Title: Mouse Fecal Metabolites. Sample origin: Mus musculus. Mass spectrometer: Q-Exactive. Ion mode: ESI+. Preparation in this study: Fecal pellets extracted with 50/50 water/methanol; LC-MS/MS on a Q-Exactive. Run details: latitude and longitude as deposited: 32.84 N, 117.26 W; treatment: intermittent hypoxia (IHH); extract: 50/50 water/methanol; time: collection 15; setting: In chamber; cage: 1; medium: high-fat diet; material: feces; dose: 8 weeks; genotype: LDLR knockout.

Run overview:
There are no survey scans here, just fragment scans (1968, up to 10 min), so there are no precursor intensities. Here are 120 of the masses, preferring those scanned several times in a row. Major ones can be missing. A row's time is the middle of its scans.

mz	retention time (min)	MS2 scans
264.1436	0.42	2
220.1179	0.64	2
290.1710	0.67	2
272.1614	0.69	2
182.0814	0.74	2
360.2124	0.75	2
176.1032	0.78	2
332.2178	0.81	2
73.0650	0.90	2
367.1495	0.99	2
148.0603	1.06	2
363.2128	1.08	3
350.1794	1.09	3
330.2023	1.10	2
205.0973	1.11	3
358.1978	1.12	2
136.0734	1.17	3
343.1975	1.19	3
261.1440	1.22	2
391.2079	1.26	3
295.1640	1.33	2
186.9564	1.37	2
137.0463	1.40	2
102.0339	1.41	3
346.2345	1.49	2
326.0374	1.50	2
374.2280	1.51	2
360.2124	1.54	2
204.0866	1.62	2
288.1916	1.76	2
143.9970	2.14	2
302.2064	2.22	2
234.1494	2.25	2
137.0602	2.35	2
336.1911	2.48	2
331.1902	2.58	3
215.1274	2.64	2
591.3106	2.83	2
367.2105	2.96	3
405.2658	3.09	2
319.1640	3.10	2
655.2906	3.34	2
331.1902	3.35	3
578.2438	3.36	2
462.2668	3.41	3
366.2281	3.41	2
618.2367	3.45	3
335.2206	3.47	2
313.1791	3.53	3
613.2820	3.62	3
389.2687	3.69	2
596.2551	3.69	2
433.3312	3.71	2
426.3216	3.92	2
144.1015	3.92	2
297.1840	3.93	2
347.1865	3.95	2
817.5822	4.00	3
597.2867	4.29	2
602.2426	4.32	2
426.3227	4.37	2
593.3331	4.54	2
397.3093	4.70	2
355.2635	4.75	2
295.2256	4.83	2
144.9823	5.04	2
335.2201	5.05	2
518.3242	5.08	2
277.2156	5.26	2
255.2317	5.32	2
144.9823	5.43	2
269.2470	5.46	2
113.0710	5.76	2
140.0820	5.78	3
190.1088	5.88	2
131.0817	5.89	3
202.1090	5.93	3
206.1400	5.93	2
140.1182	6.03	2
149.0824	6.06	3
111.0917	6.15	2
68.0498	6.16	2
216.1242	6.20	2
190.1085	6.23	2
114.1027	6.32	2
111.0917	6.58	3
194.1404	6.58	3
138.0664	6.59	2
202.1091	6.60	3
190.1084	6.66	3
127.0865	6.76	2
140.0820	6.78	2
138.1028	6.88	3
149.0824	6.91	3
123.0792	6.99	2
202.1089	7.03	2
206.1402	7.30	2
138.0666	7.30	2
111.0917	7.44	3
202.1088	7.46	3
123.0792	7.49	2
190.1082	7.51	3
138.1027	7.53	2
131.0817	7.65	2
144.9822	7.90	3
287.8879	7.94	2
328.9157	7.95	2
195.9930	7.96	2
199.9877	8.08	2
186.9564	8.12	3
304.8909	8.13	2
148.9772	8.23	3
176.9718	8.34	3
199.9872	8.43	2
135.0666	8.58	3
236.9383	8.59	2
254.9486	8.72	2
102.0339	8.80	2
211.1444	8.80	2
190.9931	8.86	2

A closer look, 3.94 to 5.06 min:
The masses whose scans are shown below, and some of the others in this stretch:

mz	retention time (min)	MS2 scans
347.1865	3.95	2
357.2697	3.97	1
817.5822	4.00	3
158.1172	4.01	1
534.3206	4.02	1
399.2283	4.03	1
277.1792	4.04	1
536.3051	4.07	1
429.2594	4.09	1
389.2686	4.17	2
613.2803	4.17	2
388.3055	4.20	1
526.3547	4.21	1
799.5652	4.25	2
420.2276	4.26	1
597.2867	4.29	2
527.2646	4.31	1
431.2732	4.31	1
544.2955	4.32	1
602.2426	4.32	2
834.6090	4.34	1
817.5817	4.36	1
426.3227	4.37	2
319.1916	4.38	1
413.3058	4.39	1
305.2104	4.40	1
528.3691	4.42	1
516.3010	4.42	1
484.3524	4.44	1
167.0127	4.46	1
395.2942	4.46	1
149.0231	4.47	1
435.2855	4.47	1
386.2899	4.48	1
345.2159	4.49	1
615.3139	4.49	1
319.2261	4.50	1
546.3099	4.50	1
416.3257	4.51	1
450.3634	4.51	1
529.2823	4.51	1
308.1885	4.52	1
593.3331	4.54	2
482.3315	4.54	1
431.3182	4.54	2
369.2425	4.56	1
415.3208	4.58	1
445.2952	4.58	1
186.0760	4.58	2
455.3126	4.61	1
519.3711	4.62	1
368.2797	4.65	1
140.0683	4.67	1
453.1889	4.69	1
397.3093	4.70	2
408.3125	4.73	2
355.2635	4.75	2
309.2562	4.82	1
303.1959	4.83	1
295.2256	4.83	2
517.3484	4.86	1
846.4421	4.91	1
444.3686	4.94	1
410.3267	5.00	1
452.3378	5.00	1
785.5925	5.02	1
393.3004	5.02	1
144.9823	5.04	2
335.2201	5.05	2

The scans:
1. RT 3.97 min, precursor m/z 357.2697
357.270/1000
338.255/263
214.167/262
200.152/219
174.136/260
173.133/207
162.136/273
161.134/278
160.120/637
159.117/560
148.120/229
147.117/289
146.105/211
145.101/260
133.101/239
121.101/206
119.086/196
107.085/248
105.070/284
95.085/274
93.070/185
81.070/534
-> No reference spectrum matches. No formula scored well. Small ions: 147.117 C11H15+, 145.101 C11H13+, 133.101 C10H13+, 121.101 C9H13+, 119.086 C9H11+, 107.085 C8H11+, 105.070 C8H9+, 95.085 C7H11+, 93.070 C7H9+, 81.070 C6H9+.

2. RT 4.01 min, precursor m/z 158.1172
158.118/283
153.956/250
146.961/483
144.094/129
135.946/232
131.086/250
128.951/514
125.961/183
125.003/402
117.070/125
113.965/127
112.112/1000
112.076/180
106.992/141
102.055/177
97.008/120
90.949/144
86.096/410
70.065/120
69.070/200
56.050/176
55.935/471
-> C8H16NO2+; most likely C8H15NO2 as [M+H]+. No structure assigned. Some main peaks are unassigned, so the spectrum may be mixed.

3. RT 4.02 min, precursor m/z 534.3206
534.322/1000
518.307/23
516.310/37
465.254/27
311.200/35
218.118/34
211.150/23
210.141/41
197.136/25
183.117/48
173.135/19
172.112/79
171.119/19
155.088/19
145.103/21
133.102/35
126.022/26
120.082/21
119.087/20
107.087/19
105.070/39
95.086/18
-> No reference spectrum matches. No formula scored well. Precursor loses H2O to 516.310. Small ions: 172.112 C12H14N+, 133.102 C10H13+, 105.070 C8H9+.

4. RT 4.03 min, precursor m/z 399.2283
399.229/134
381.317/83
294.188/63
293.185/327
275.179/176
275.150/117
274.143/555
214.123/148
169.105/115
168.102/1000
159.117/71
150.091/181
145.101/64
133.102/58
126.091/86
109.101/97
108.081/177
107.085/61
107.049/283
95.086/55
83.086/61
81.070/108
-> C23H31N2O4+; most likely C23H30N2O4 as [M+H]+. No structure assigned.
Peaks:
81.070 = C6H9+
83.086 = C6H11+
95.086 = C7H11+
107.049 = C7H7O+
107.085 = C8H11+
108.081 = C7H10N+
109.101 = C8H13+
126.091 = C7H12NO+
133.102 = C10H13+
145.101 = C11H13+
150.091 = C9H12NO+
159.117 = C12H15+
168.102 = C9H14NO2+
214.123 = C14H16NO+ loss of C9H15NO3
274.143 = C16H20NO3+ loss of C7H11NO
275.179 = C21H23+ loss of C2H8N2O4
293.185 = C16H25N2O3+ loss of C7H6O
399.229 = precursor

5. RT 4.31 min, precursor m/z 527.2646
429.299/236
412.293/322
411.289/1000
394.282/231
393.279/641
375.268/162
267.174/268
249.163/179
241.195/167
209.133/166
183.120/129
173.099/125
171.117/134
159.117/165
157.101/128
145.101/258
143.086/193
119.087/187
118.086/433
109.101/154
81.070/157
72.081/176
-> C27H43O8S+; most likely C27H42O8S as [M+H]+. No structure assigned.

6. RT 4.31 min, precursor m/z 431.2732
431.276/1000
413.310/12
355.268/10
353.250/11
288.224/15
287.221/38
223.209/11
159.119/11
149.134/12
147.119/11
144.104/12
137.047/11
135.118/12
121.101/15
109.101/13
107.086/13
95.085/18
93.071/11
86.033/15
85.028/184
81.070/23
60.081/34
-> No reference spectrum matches. No formula scored well. Small ions: 121.101 C9H13+, 109.101 C8H13+, 107.086 C8H11+, 95.085 C7H11+, 93.071 C7H9+, 85.028 C4H5O2+, 81.070 C6H9+, 60.081 C3H10N+.

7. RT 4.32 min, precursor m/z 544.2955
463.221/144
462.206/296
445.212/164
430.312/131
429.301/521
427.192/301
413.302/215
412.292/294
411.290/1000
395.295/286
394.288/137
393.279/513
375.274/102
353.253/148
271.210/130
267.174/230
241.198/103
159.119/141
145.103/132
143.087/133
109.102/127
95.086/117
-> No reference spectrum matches. No formula scored well. Small ions: 95.086 C7H11+.

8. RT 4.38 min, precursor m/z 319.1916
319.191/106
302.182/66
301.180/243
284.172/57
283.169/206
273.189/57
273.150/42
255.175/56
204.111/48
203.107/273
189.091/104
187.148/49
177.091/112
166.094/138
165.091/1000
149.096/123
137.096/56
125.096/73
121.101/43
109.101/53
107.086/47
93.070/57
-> C19H27O4+; most likely C19H26O4 as [M+H]+. No structure assigned.
Possible structures for C19H26O4 [M+H]+ (probability):
Cc1c(C)c2c(c(C)c1O)C=CC(C)(CCCC(C)C(=O)O)O2 (in silico), p=12%
not listed, p=88%
Peaks:
93.070 = C7H9+
107.086 = C8H11+
109.101 = C8H13+
121.101 = C9H13+ loss of C10H14O4
125.096 = C8H13O+ loss of C11H14O3
137.096 = C9H13O+ loss of C10H14O3
149.096 = C10H13O+ loss of C9H14O3
165.091 = C10H13O2+ loss of C9H14O2
177.091 = C11H13O2+ loss of C8H14O2
187.148 = C14H19+ loss of C5H8O4
189.091 = C12H13O2+ loss of C7H14O2
203.107 = C13H15O2+ loss of C6H12O2
255.175 = C18H23O+ loss of CH2O2 + H2O
273.150 = C17H21O3+ loss of C2H6O
283.169 = C19H23O2+ loss of 2 H2O
301.180 = C19H25O3+ loss of H2O
319.191 = precursor

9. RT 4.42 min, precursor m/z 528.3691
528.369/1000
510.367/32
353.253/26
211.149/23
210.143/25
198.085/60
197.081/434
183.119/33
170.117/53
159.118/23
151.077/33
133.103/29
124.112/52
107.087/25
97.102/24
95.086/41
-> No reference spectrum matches. No formula scored well. Small ions: 124.112 C8H14N+, 97.102 C7H13+, 95.086 C7H11+.

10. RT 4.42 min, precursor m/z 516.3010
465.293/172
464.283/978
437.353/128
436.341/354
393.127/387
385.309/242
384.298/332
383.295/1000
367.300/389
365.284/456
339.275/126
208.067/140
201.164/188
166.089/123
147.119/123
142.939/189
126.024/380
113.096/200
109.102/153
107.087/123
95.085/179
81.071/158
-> Composition C26H46NO7S+; not identified further. This scan alone may not settle the call.

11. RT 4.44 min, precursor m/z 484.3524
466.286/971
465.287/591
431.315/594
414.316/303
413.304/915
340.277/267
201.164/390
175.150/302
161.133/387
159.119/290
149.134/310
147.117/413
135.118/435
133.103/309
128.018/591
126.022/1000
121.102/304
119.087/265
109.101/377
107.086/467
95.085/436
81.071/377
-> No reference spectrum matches. No formula scored well. Small ions: 161.133 C12H17+, 147.117 C11H15+, 109.101 C8H13+, 107.086 C8H11+, 95.085 C7H11+, 81.071 C6H9+.

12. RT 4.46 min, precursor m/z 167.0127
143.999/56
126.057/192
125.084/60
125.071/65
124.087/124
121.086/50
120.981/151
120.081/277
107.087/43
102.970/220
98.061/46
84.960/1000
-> Probably not a sample metabolite as such: calcium adduct ion, CaC5H7N2O2+. This scan alone may not settle the call.

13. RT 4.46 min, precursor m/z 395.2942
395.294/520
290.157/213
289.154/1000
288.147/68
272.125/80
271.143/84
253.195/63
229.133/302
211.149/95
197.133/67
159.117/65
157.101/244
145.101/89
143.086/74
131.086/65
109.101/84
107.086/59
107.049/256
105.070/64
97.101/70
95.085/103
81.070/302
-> Composition C27H39O2+; not identified further.

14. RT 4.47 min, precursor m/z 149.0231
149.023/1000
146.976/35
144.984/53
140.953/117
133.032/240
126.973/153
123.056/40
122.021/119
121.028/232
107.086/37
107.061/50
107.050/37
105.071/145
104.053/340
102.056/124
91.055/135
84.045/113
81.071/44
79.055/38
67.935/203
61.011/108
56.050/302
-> Ion formula probably C8H5O3+. Some main peaks are unassigned, so the spectrum may be mixed.

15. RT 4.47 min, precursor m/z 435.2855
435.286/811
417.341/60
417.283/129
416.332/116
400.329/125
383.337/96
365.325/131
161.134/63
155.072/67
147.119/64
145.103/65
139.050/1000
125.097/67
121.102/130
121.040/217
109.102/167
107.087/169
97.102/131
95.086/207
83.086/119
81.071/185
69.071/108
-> C24H39N2O5+; most likely C24H38N2O5 as [M+H]+. No structure assigned. This scan alone may not settle the call.
Peaks:
69.071 = C5H9+
81.071 = C6H9+
83.086 = C6H11+
95.086 = C7H11+
97.102 = C7H13+
121.040 = C6H5N2O+
139.050 = C6H7N2O2+
435.286 = precursor

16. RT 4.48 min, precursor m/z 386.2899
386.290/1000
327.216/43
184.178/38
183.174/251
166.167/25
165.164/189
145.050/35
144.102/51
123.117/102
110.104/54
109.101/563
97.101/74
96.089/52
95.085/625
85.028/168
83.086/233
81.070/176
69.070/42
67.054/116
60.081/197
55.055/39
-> C21H40NO5+; most likely C21H39NO5 as [M+H]+. No structure assigned.
Peaks:
55.055 = C4H7+
60.081 = C3H10N+
67.054 = C5H7+
69.070 = C5H9+
81.070 = C6H9+
83.086 = C6H11+
85.028 = C4H5O2+
95.085 = C7H11+
97.101 = C7H13+
109.101 = C8H13+
123.117 = C9H15+
144.102 = C7H14NO2+
145.050 = C6H9O4+
165.164 = C12H21+
183.174 = C12H23O+
327.216 = C18H31O5+ loss of C3H9N
386.290 = precursor

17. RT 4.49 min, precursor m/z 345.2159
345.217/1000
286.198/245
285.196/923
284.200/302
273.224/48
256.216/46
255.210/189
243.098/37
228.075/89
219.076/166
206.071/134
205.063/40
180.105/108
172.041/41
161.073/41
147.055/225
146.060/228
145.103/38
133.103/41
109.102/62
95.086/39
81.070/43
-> C20H29N2O3+; most likely C20H28N2O3 as [M+H]+. No structure assigned.
Peaks:
81.070 = C6H9+
95.086 = C7H11+
109.102 = C8H13+
146.060 = C9H8NO+ loss of C11H21NO2
147.055 = C8H7N2O+ loss of C12H22O2
219.076 = C11H11N2O3+ loss of C9H18
255.210 = C19H27+ loss of CH2N2O3
284.200 = C19H26NO+ loss of CH3NO2
285.196 = C18H25N2O+ loss of C2H4O2
345.217 = precursor

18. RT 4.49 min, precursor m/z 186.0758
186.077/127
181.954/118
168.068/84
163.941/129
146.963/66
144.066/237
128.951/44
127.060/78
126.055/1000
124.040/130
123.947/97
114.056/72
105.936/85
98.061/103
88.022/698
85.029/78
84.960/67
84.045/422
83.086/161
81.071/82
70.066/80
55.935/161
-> Composition C8H12NO4+; not identified further. This scan alone may not settle the call.
Peaks:
70.066 = C4H8N+ loss of C4H4O4
81.071 = C6H9+ loss of C2H3NO4
83.086 = C6H11+ loss of C2HNO4
84.045 = C4H6NO+ loss of C4H6O3
85.029 = C4H5O2+ loss of C4H7NO2
98.061 = C5H8NO+ loss of C3H4O3
124.040 = C6H6NO2+ loss of C2H6O2
126.055 = C6H8NO2+ loss of C2H4O2
144.066 = C6H10NO3+ loss of C2H2O
186.077 = precursor

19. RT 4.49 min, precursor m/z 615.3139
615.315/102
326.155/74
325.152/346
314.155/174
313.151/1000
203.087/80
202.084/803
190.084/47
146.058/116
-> Likely Urobilinogen, CCC1=C(C)C(Cc2[nH]c(Cc3[nH]c(CC4NC(=O)C(C)=C4CC)c(C)c3CCC(=O)O)c(CCC(=O)O)c2C)NC1=O (C33H44N4O6, [M+Na]+). Likely class: Tetrapyrroles and derivatives.
Possible structures for C33H44N4O6 [M+Na]+ (probability):
Urobilinogen, CCC1=C(C)C(Cc2[nH]c(Cc3[nH]c(CC4NC(=O)C(C)=C4CC)c(C)c3CCC(=O)O)c(CCC(=O)O)c2C)NC1=O, p=73%
CCC1=C(C)C(Cc2[nH]c(Cc3[nH]c(CC4NC(=O)C(CC)=C4C)c(C)c3CCC(=O)O)c(CCC(=O)O)c2C)NC1=O, p=8%
not listed, p=19%
Peaks:
146.058 = C7H9NNaO+
190.084 = C9H13NNaO2+
202.084 = C10H13NNaO2+
615.315 = precursor

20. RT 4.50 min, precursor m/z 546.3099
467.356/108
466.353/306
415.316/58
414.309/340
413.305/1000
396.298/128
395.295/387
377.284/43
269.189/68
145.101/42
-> Ion formula probably C27H48NO8S+. This scan alone may not settle the call.

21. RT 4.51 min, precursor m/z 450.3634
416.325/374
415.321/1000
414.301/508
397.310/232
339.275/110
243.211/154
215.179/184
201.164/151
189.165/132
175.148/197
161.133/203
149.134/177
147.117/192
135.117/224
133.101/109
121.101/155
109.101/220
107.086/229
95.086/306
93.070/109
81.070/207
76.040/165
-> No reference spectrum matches. No formula scored well. Small ions: 161.133 C12H17+, 147.117 C11H15+, 135.117 C10H15+, 133.101 C10H13+, 121.101 C9H13+, 109.101 C8H13+, 107.086 C8H11+, 95.086 C7H11+, 93.070 C7H9+, 81.070 C6H9+, 76.040 C2H6NO2+.

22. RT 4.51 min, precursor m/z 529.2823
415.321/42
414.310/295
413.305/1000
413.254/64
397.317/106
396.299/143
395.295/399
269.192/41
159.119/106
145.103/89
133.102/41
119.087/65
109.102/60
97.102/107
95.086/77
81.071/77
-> Composition C27H45O8S+; not identified further. Another ion of the same compound would help confirm this.

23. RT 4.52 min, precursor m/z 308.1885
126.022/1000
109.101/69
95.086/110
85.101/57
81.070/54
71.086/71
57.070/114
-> C14H30NO4S+; most likely C14H29NO4S as [M+H]+. No structure assigned. Likely class: Fatty Acyls.
Possible structures for C14H29NO4S [M+H]+ (probability):
Tau-C12:0, CCCCCCCCCCCC(=O)NCCS(=O)(=O)O, p=20%
not listed, p=80%
Peaks:
57.070 = C4H9+
71.086 = C5H11+
81.070 = C6H9+
85.101 = C6H13+
95.086 = C7H11+
109.101 = C8H13+
126.022 = C2H8NO3S+ loss of C12H22O

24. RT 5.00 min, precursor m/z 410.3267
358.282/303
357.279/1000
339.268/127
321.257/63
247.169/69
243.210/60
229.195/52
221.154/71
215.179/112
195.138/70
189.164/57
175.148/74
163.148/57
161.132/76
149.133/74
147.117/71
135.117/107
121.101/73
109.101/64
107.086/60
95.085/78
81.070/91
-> Deoxycholic acid, C24H40O4, [M+NH4]+, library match (level 2). SMILES CC(CCC(=O)O)C1CCC2C3CCC4CC(O)CCC4(C)C3CC(O)C12C Ambiguous: ChenoDeoxyCholic acid (CC(CCC(=O)O)C1CCC2C3C(O)CC4CC(O)CCC4(C)C3CCC12C) fits too.
Peaks:
81.070 = C6H9+
95.085 = C7H11+
107.086 = C8H11+
109.101 = C8H13+
121.101 = C9H13+
135.117 = C10H15+
147.117 = C11H15+
149.133 = C11H17+
161.132 = C12H17+
163.148 = C12H19+
175.148 = C13H19+
189.164 = C14H21+
195.138 = C12H19O2+
215.179 = C16H23+
221.154 = C14H21O2+ loss of C10H23NO2
321.257 = C24H33+
339.268 = C24H35O+
357.279 = C24H37O2+ loss of 2 H2O + NH3

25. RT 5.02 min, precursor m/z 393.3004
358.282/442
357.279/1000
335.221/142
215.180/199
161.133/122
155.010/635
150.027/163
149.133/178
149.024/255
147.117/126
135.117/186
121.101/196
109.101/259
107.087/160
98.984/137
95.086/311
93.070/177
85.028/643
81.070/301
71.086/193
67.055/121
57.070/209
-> Appears at about the same time as scan 24, and the two masses fit one molecule, C24H40O4, as [M+NH4]+ there and [M+H]+ here. That would make the ion C24H41O4+.
Peaks:
57.070 = C4H9+
67.055 = C5H7+
71.086 = C5H11+
81.070 = C6H9+
85.028 = C4H5O2+
93.070 = C7H9+
95.086 = C7H11+
109.101 = C8H13+
121.101 = C9H13+
135.117 = C10H15+
147.117 = C11H15+
149.024 = C8H5O3+
149.133 = C11H17+
161.133 = C12H17+
215.180 = C16H23+ loss of C8H18O4
335.221 = C20H31O4+ loss of C4H10
357.279 = C24H37O2+ loss of 2 H2O

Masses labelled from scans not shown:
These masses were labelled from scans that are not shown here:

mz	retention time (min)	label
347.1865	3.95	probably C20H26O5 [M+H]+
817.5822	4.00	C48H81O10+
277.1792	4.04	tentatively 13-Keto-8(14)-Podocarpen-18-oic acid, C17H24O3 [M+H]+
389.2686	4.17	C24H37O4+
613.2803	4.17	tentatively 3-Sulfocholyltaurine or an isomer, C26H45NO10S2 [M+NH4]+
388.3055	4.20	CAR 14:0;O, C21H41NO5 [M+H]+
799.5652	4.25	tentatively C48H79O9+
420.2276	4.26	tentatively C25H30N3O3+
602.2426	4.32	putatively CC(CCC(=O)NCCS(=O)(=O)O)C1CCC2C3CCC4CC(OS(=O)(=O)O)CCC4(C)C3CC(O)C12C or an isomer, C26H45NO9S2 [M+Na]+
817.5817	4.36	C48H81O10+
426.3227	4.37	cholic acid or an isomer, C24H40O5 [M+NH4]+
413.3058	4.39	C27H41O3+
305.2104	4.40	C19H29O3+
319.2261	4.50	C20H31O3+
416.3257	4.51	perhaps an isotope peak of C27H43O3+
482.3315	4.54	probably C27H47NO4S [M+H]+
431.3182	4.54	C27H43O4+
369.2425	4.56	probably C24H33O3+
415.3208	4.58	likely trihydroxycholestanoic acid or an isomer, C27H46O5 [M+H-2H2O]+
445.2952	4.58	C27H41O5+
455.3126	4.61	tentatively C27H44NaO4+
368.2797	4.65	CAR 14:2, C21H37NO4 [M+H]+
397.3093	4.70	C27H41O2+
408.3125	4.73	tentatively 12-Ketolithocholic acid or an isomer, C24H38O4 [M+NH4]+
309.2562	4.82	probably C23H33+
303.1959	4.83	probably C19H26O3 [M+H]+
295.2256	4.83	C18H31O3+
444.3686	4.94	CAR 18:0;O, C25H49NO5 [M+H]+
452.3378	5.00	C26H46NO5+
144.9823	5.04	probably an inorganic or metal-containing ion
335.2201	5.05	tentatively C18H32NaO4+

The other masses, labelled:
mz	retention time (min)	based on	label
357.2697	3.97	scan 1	unknown
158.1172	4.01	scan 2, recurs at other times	probably C8H15NO2 [M+H]+ (the spectrum may be mixed) (perhaps background, or a peak's tail)
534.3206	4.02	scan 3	unknown
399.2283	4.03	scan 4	probably C23H30N2O4 [M+H]+
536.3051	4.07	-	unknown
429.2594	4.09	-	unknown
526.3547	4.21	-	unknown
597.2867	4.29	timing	probably [M+NH4]+ of the molecule that gives 602.2426 (C26H45NO9S2)
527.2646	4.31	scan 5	probably C27H42O8S [M+H]+
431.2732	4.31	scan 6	unknown
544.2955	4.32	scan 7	unknown
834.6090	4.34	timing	probably [2M+NH4]+ of the molecule that gives 426.3227 (cholic acid or an isomer)
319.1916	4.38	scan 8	probably C19H26O4 [M+H]+
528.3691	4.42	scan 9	unknown
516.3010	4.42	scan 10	probably C26H46NO7S+
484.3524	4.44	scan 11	unknown
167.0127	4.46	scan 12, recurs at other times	probably a calcium adduct ion (perhaps background, or a peak's tail)
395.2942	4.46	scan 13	probably C27H39O2+
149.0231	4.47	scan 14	tentatively C8H5O3+ (the spectrum may be mixed)
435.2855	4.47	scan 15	probably C24H38N2O5 [M+H]+
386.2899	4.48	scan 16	probably C21H39NO5 [M+H]+
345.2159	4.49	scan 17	probably C20H28N2O3 [M+H]+
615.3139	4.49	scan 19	likely Urobilinogen, C33H44N4O6 [M+Na]+
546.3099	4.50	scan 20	tentatively C27H48NO8S+
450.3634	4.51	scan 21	unknown
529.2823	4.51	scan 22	probably C27H45O8S+
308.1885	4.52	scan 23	probably C14H29NO4S [M+H]+
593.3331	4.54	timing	probably [M+H]+ of the molecule that gives 615.3139 (likely Urobilinogen)
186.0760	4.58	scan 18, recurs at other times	probably C8H12NO4+ (perhaps background, or a peak's tail)
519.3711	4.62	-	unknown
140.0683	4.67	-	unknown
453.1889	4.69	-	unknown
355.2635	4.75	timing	probably [M+H-2H2O]+ of the molecule that gives 408.3125 (tentatively 12-Ketolithocholic acid or an isomer)
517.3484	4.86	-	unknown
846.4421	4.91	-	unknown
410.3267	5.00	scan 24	putatively Deoxycholic acid or an isomer, C24H40O4 [M+NH4]+
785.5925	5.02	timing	probably [2M+H]+ of the molecule that gives 410.3267 (putatively Deoxycholic acid or an isomer)
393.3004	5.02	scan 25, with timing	probably [M+H]+ of the molecule that gives 410.3267 (putatively Deoxycholic acid or an isomer)

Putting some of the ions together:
- At 4.32 min, 2 masses probably come from one molecule, putatively CC(CCC(=O)NCCS(=O)(=O)O)C1CCC2C3CCC4CC(OS(=O)(=O)O)CCC4(C)C3CC(O)C12C or an isomer (C26H45NO9S2): 602.2426 [M+Na]+ and 597.2867 [M+NH4]+.
- At 4.37 min, 2 masses probably come from one molecule, cholic acid or an isomer (C24H40O5): 426.3227 [M+NH4]+ and 834.6090 [2M+NH4]+.
- At 4.49 min, 2 masses probably come from one molecule, likely Urobilinogen (C33H44N4O6): 615.3139 [M+Na]+ and 593.3331 [M+H]+.
- At 4.73 min, 2 masses probably come from one molecule, tentatively 12-Ketolithocholic acid or an isomer (C24H38O4): 408.3125 [M+NH4]+ and 355.2635 [M+H-2H2O]+.
- At 5.00 min, 3 masses probably come from one molecule, putatively Deoxycholic acid or an isomer (C24H40O4): 410.3267 [M+NH4]+, 393.3004 [M+H]+ and 785.5925 [2M+H]+.